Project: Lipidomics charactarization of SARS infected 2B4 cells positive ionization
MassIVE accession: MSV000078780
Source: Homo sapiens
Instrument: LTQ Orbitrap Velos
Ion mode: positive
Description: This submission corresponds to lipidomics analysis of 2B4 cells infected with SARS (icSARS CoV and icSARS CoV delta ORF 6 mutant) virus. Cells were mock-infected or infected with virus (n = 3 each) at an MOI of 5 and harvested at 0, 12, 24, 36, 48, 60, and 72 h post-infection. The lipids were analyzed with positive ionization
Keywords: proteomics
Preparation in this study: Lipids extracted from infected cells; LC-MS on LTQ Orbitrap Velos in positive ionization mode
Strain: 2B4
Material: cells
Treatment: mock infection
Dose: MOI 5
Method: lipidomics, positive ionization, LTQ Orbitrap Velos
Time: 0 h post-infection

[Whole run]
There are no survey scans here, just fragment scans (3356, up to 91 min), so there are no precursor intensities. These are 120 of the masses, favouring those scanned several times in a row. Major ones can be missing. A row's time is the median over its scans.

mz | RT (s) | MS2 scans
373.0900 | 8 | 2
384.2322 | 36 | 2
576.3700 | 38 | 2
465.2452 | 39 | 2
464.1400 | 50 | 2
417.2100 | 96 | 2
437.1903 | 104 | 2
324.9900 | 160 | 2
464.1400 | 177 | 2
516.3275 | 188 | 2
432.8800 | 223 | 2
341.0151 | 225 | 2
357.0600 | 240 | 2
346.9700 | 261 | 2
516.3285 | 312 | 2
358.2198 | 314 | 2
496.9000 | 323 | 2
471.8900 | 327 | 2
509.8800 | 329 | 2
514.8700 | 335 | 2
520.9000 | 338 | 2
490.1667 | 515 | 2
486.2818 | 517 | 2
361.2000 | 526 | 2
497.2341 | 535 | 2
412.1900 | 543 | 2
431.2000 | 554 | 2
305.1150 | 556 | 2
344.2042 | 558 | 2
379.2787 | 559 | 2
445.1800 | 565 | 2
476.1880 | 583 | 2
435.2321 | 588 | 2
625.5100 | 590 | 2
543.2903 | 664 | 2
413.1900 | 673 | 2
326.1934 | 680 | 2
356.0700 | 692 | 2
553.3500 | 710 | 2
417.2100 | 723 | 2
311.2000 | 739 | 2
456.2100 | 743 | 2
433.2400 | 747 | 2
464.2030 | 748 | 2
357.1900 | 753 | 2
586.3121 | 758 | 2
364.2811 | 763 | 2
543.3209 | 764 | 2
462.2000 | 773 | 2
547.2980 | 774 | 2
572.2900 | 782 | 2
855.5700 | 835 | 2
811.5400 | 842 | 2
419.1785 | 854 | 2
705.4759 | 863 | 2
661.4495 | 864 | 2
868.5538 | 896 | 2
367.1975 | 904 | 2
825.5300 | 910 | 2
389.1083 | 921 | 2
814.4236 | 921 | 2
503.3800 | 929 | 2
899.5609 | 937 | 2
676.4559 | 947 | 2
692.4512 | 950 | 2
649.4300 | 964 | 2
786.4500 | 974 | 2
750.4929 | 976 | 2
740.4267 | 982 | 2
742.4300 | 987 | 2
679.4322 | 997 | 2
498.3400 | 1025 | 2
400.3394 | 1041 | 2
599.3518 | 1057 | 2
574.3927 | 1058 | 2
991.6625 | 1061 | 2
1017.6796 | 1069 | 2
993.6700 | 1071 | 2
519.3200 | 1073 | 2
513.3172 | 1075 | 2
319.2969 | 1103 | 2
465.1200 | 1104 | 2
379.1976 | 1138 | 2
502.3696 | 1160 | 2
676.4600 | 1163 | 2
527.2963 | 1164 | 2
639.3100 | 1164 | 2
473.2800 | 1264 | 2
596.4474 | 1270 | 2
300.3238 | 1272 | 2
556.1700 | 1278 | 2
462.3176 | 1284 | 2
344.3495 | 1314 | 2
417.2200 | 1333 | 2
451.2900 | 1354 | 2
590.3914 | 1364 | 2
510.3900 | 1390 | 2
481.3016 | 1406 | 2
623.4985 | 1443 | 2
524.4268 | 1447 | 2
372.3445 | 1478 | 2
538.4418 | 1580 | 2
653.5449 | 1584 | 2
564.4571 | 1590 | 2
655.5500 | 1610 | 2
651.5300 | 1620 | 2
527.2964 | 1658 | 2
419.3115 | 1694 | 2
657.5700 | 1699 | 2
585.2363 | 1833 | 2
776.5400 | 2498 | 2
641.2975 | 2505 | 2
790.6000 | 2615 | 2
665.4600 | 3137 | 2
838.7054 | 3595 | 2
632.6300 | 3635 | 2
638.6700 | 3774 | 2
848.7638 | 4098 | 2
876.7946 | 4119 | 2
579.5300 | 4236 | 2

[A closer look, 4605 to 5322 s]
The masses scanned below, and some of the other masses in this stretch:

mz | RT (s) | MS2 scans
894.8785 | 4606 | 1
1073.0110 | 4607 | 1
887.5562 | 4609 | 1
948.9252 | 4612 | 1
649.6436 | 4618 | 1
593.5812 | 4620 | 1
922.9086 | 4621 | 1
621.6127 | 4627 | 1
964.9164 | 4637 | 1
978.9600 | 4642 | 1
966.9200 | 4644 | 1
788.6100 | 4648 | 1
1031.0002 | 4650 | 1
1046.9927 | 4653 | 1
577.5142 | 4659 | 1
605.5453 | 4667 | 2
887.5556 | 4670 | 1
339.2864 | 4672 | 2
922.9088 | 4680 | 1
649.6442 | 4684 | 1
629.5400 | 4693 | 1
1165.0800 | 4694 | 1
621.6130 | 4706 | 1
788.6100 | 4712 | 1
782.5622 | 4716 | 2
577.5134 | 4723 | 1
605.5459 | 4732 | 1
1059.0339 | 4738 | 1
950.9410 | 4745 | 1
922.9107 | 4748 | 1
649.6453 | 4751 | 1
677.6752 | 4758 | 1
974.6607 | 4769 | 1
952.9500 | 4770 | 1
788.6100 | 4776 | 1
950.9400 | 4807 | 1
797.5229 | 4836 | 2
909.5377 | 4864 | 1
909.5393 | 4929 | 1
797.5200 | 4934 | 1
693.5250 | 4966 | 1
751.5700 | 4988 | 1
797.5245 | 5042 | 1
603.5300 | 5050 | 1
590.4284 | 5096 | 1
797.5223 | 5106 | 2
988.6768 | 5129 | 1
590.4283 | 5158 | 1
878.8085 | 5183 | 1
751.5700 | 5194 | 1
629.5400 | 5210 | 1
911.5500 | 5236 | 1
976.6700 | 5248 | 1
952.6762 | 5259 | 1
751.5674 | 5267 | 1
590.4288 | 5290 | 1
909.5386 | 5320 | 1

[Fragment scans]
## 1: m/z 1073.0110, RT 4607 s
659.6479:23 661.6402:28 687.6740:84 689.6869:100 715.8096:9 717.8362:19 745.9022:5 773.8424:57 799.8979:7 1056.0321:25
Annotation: Best ion formula, uncertain: C69H134NO6+.

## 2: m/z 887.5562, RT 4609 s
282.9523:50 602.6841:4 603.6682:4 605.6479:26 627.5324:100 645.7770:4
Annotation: Likely the lipid PI 38:4 (C47H83O13P, [M+H]+).
Fragment ions:
627.5324 C41H71O4+

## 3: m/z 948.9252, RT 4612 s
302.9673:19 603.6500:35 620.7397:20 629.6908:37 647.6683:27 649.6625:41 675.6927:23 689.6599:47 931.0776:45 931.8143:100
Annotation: Best ion formula, uncertain: C61H122NO5+. A better scan would help confirm this.

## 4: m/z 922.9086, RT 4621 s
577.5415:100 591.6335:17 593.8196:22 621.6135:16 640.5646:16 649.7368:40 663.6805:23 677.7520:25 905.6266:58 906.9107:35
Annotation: Best ion formula, uncertain: C59H120NO5+.

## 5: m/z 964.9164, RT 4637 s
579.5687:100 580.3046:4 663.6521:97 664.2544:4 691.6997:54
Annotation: Composition C61H122NO6+; not identified further. A better scan would help confirm this.

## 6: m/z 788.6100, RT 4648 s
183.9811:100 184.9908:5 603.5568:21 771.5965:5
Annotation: Best ion formula, uncertain: C44H87NO8P+. A better scan would help confirm this.

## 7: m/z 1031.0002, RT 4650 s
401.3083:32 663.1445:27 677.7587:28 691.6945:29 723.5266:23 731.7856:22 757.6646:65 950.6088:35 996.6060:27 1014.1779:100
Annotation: Best ion formula, uncertain: C67H132NO5+. A better scan would help confirm this.

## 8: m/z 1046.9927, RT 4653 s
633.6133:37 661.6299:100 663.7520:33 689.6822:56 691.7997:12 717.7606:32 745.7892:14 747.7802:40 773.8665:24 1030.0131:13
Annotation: Best ion formula, uncertain: C67H132NO6+. A better scan would help confirm this.

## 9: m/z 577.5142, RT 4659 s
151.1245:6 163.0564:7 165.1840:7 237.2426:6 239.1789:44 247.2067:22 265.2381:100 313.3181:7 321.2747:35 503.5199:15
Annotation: Best ion formula, uncertain: C37H69O4+.

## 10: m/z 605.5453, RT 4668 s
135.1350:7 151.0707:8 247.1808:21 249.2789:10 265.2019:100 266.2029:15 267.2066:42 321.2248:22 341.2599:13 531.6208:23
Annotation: Composition C39H73O4+; not identified further. A better scan would help confirm this.

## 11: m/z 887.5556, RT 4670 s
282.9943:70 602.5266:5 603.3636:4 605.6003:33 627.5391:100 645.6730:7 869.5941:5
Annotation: Best ion formula, uncertain: C45H85NaO13P+. A better scan would help confirm this.

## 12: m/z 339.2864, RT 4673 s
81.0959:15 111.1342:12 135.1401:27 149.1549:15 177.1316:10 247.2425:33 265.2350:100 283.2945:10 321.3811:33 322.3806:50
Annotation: Composition C21H39O3+; not identified further. A better scan would help confirm this. Much of the strong signal is not assigned to this ion.

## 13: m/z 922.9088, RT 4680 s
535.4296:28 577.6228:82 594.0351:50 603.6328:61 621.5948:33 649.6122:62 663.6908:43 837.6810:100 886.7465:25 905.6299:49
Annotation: Best ion formula, uncertain: C59H120NO5+. A better scan would help confirm this. Much of the strong signal is not assigned to this ion.

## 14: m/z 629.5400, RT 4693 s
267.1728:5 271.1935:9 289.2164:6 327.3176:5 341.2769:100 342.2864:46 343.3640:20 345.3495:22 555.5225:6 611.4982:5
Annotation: Tentative formulas, best first: C36H73N2O6+, score 0.19. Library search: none.

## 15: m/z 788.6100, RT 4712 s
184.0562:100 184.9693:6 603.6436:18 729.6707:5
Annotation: Best ion formula, uncertain: C44H87NO8P+. A better scan would help confirm this.

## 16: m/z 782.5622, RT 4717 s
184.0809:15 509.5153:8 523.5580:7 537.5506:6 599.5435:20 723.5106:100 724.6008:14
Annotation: Best ion formula, uncertain: C44H81NO8P+. A better scan would help confirm this. Much of the strong signal is not assigned to this ion.

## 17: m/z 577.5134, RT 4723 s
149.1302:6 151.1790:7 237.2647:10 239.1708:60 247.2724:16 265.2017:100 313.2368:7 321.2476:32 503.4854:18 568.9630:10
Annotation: Composition C37H69O4+; not identified further. A better scan would help confirm this.

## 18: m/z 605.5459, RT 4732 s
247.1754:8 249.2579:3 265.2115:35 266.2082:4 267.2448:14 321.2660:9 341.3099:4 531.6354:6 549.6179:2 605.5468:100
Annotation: Composition C39H73O4+; not identified further. A better scan would help confirm this.

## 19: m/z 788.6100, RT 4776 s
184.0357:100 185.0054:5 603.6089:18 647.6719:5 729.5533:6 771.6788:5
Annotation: A weak lead: PC 36:1, C44H86NO8P, [M+H]+. A better scan would help confirm this.
Fragment ions:
184.0357 C4H11NO5P+

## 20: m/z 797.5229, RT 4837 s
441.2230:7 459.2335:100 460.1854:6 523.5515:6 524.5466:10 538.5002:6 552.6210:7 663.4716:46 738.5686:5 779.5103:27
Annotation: C42H79NaO10P+; most likely C42H79O10P as [M+Na]+. No structure assigned. Class: Glycerophospholipids. A better scan would help confirm this.
Fragment ions:
663.4716 C39H68O6P+
459.2335 C19H40O10P+
441.2230 C19H38O9P+

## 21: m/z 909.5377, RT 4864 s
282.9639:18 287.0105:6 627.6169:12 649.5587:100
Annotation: Best ion formula, uncertain: C47H83NaO13P+. A better scan would help confirm this.
Fragment ions:
287.0105 C5H13NaO10P+

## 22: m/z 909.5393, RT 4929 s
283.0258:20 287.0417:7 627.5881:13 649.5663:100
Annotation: Best ion formula, uncertain: C47H83NaO13P+. Another ion of the same compound would help confirm this.

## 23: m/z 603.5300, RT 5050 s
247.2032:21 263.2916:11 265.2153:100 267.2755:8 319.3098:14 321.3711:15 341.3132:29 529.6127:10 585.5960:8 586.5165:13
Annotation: Composition C39H71O4+; not identified further.
Fragment ions:
265.2153 C17H29O2+
247.2032 C17H27O+

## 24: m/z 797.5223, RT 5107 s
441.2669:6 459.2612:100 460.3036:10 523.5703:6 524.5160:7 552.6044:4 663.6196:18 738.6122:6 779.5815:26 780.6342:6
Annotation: Best ion formula, uncertain: C42H79NaO10P+. A better scan would help confirm this.

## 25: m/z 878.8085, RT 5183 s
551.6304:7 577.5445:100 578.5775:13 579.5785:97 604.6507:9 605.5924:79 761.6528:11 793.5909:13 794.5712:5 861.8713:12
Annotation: Best ion formula, uncertain: C55H108NO6+.

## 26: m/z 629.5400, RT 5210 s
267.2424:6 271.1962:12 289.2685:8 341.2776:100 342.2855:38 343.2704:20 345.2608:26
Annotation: Tentative formulas, best first: C36H73N2O6+, score 0.19. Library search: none.

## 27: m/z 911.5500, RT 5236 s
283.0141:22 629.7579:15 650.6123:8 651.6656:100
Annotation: Best ion formula, uncertain: C47H85NaO13P+. A better scan would help confirm this. Much of the strong signal is not assigned to this ion.

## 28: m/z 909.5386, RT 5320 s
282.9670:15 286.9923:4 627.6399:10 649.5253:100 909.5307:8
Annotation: Best ion formula, uncertain: C49H82O13P+. A better scan would help confirm this.
Fragment ions:
649.5253 C40H74O4P+
286.9923 C10H8O8P+

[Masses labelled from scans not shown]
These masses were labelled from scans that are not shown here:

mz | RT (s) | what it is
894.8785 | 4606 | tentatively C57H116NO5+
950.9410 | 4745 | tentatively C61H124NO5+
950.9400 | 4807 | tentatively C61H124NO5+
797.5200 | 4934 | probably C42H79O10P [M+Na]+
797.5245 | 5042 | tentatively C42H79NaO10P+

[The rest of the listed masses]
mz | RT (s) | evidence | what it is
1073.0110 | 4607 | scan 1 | tentatively C69H134NO6+
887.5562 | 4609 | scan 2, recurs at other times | likely PI 38:4, C47H83O13P [M+H]+ (perhaps background, or a peak's tail)
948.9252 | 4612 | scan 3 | tentatively C61H122NO5+
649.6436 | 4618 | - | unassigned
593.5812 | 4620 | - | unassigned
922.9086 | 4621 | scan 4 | tentatively C59H120NO5+
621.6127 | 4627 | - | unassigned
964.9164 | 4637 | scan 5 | probably C61H122NO6+
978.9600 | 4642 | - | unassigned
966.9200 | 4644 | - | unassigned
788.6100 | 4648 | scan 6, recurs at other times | tentatively C44H87NO8P+ (perhaps background, or a peak's tail)
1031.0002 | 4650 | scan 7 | tentatively C67H132NO5+
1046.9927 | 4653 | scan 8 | tentatively C67H132NO6+
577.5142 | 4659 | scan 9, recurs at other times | tentatively C37H69O4+ (perhaps background, or a peak's tail)
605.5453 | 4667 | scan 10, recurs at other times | probably C39H73O4+ (perhaps background, or a peak's tail)
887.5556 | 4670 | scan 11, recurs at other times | tentatively C45H85NaO13P+ (perhaps background, or a peak's tail)
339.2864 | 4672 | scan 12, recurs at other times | probably C21H39O3+ (the spectrum may be mixed) (perhaps background, or a peak's tail)
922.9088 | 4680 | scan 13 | tentatively C59H120NO5+ (the spectrum may be mixed)
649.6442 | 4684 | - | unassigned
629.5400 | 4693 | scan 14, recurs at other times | unassigned (perhaps background, or a peak's tail)
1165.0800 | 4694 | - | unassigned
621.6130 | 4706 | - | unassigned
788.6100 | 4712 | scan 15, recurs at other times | tentatively C44H87NO8P+ (perhaps background, or a peak's tail)
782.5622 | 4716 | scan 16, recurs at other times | tentatively C44H81NO8P+ (the spectrum may be mixed) (perhaps background, or a peak's tail)
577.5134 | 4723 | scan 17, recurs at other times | probably C37H69O4+ (perhaps background, or a peak's tail)
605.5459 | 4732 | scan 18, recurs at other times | probably C39H73O4+ (perhaps background, or a peak's tail)
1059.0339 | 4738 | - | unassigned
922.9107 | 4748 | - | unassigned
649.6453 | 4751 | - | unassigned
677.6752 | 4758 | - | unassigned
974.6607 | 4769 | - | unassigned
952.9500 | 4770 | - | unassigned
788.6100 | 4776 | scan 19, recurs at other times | tentatively PC 36:1, C44H86NO8P [M+H]+ (perhaps background, or a peak's tail)
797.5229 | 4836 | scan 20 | probably C42H79O10P [M+Na]+
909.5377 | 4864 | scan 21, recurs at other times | tentatively C47H83NaO13P+ (perhaps background, or a peak's tail)
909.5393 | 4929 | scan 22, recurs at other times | tentatively C47H83NaO13P+ (perhaps background, or a peak's tail)
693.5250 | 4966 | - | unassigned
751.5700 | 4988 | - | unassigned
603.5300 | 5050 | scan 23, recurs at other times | C39H71O4+ (perhaps background, or a peak's tail)
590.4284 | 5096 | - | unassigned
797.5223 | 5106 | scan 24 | tentatively C42H79NaO10P+
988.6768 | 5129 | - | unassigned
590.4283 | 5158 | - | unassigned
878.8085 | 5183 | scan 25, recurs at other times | tentatively C55H108NO6+ (perhaps background, or a peak's tail)
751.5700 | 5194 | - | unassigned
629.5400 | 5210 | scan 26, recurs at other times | unassigned (perhaps background, or a peak's tail)
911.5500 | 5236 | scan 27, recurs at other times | tentatively C47H85NaO13P+ (the spectrum may be mixed) (perhaps background, or a peak's tail)
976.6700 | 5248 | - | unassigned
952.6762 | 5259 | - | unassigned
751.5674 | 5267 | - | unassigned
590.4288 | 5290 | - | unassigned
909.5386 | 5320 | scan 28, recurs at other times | tentatively C49H82O13P+ (perhaps background, or a peak's tail)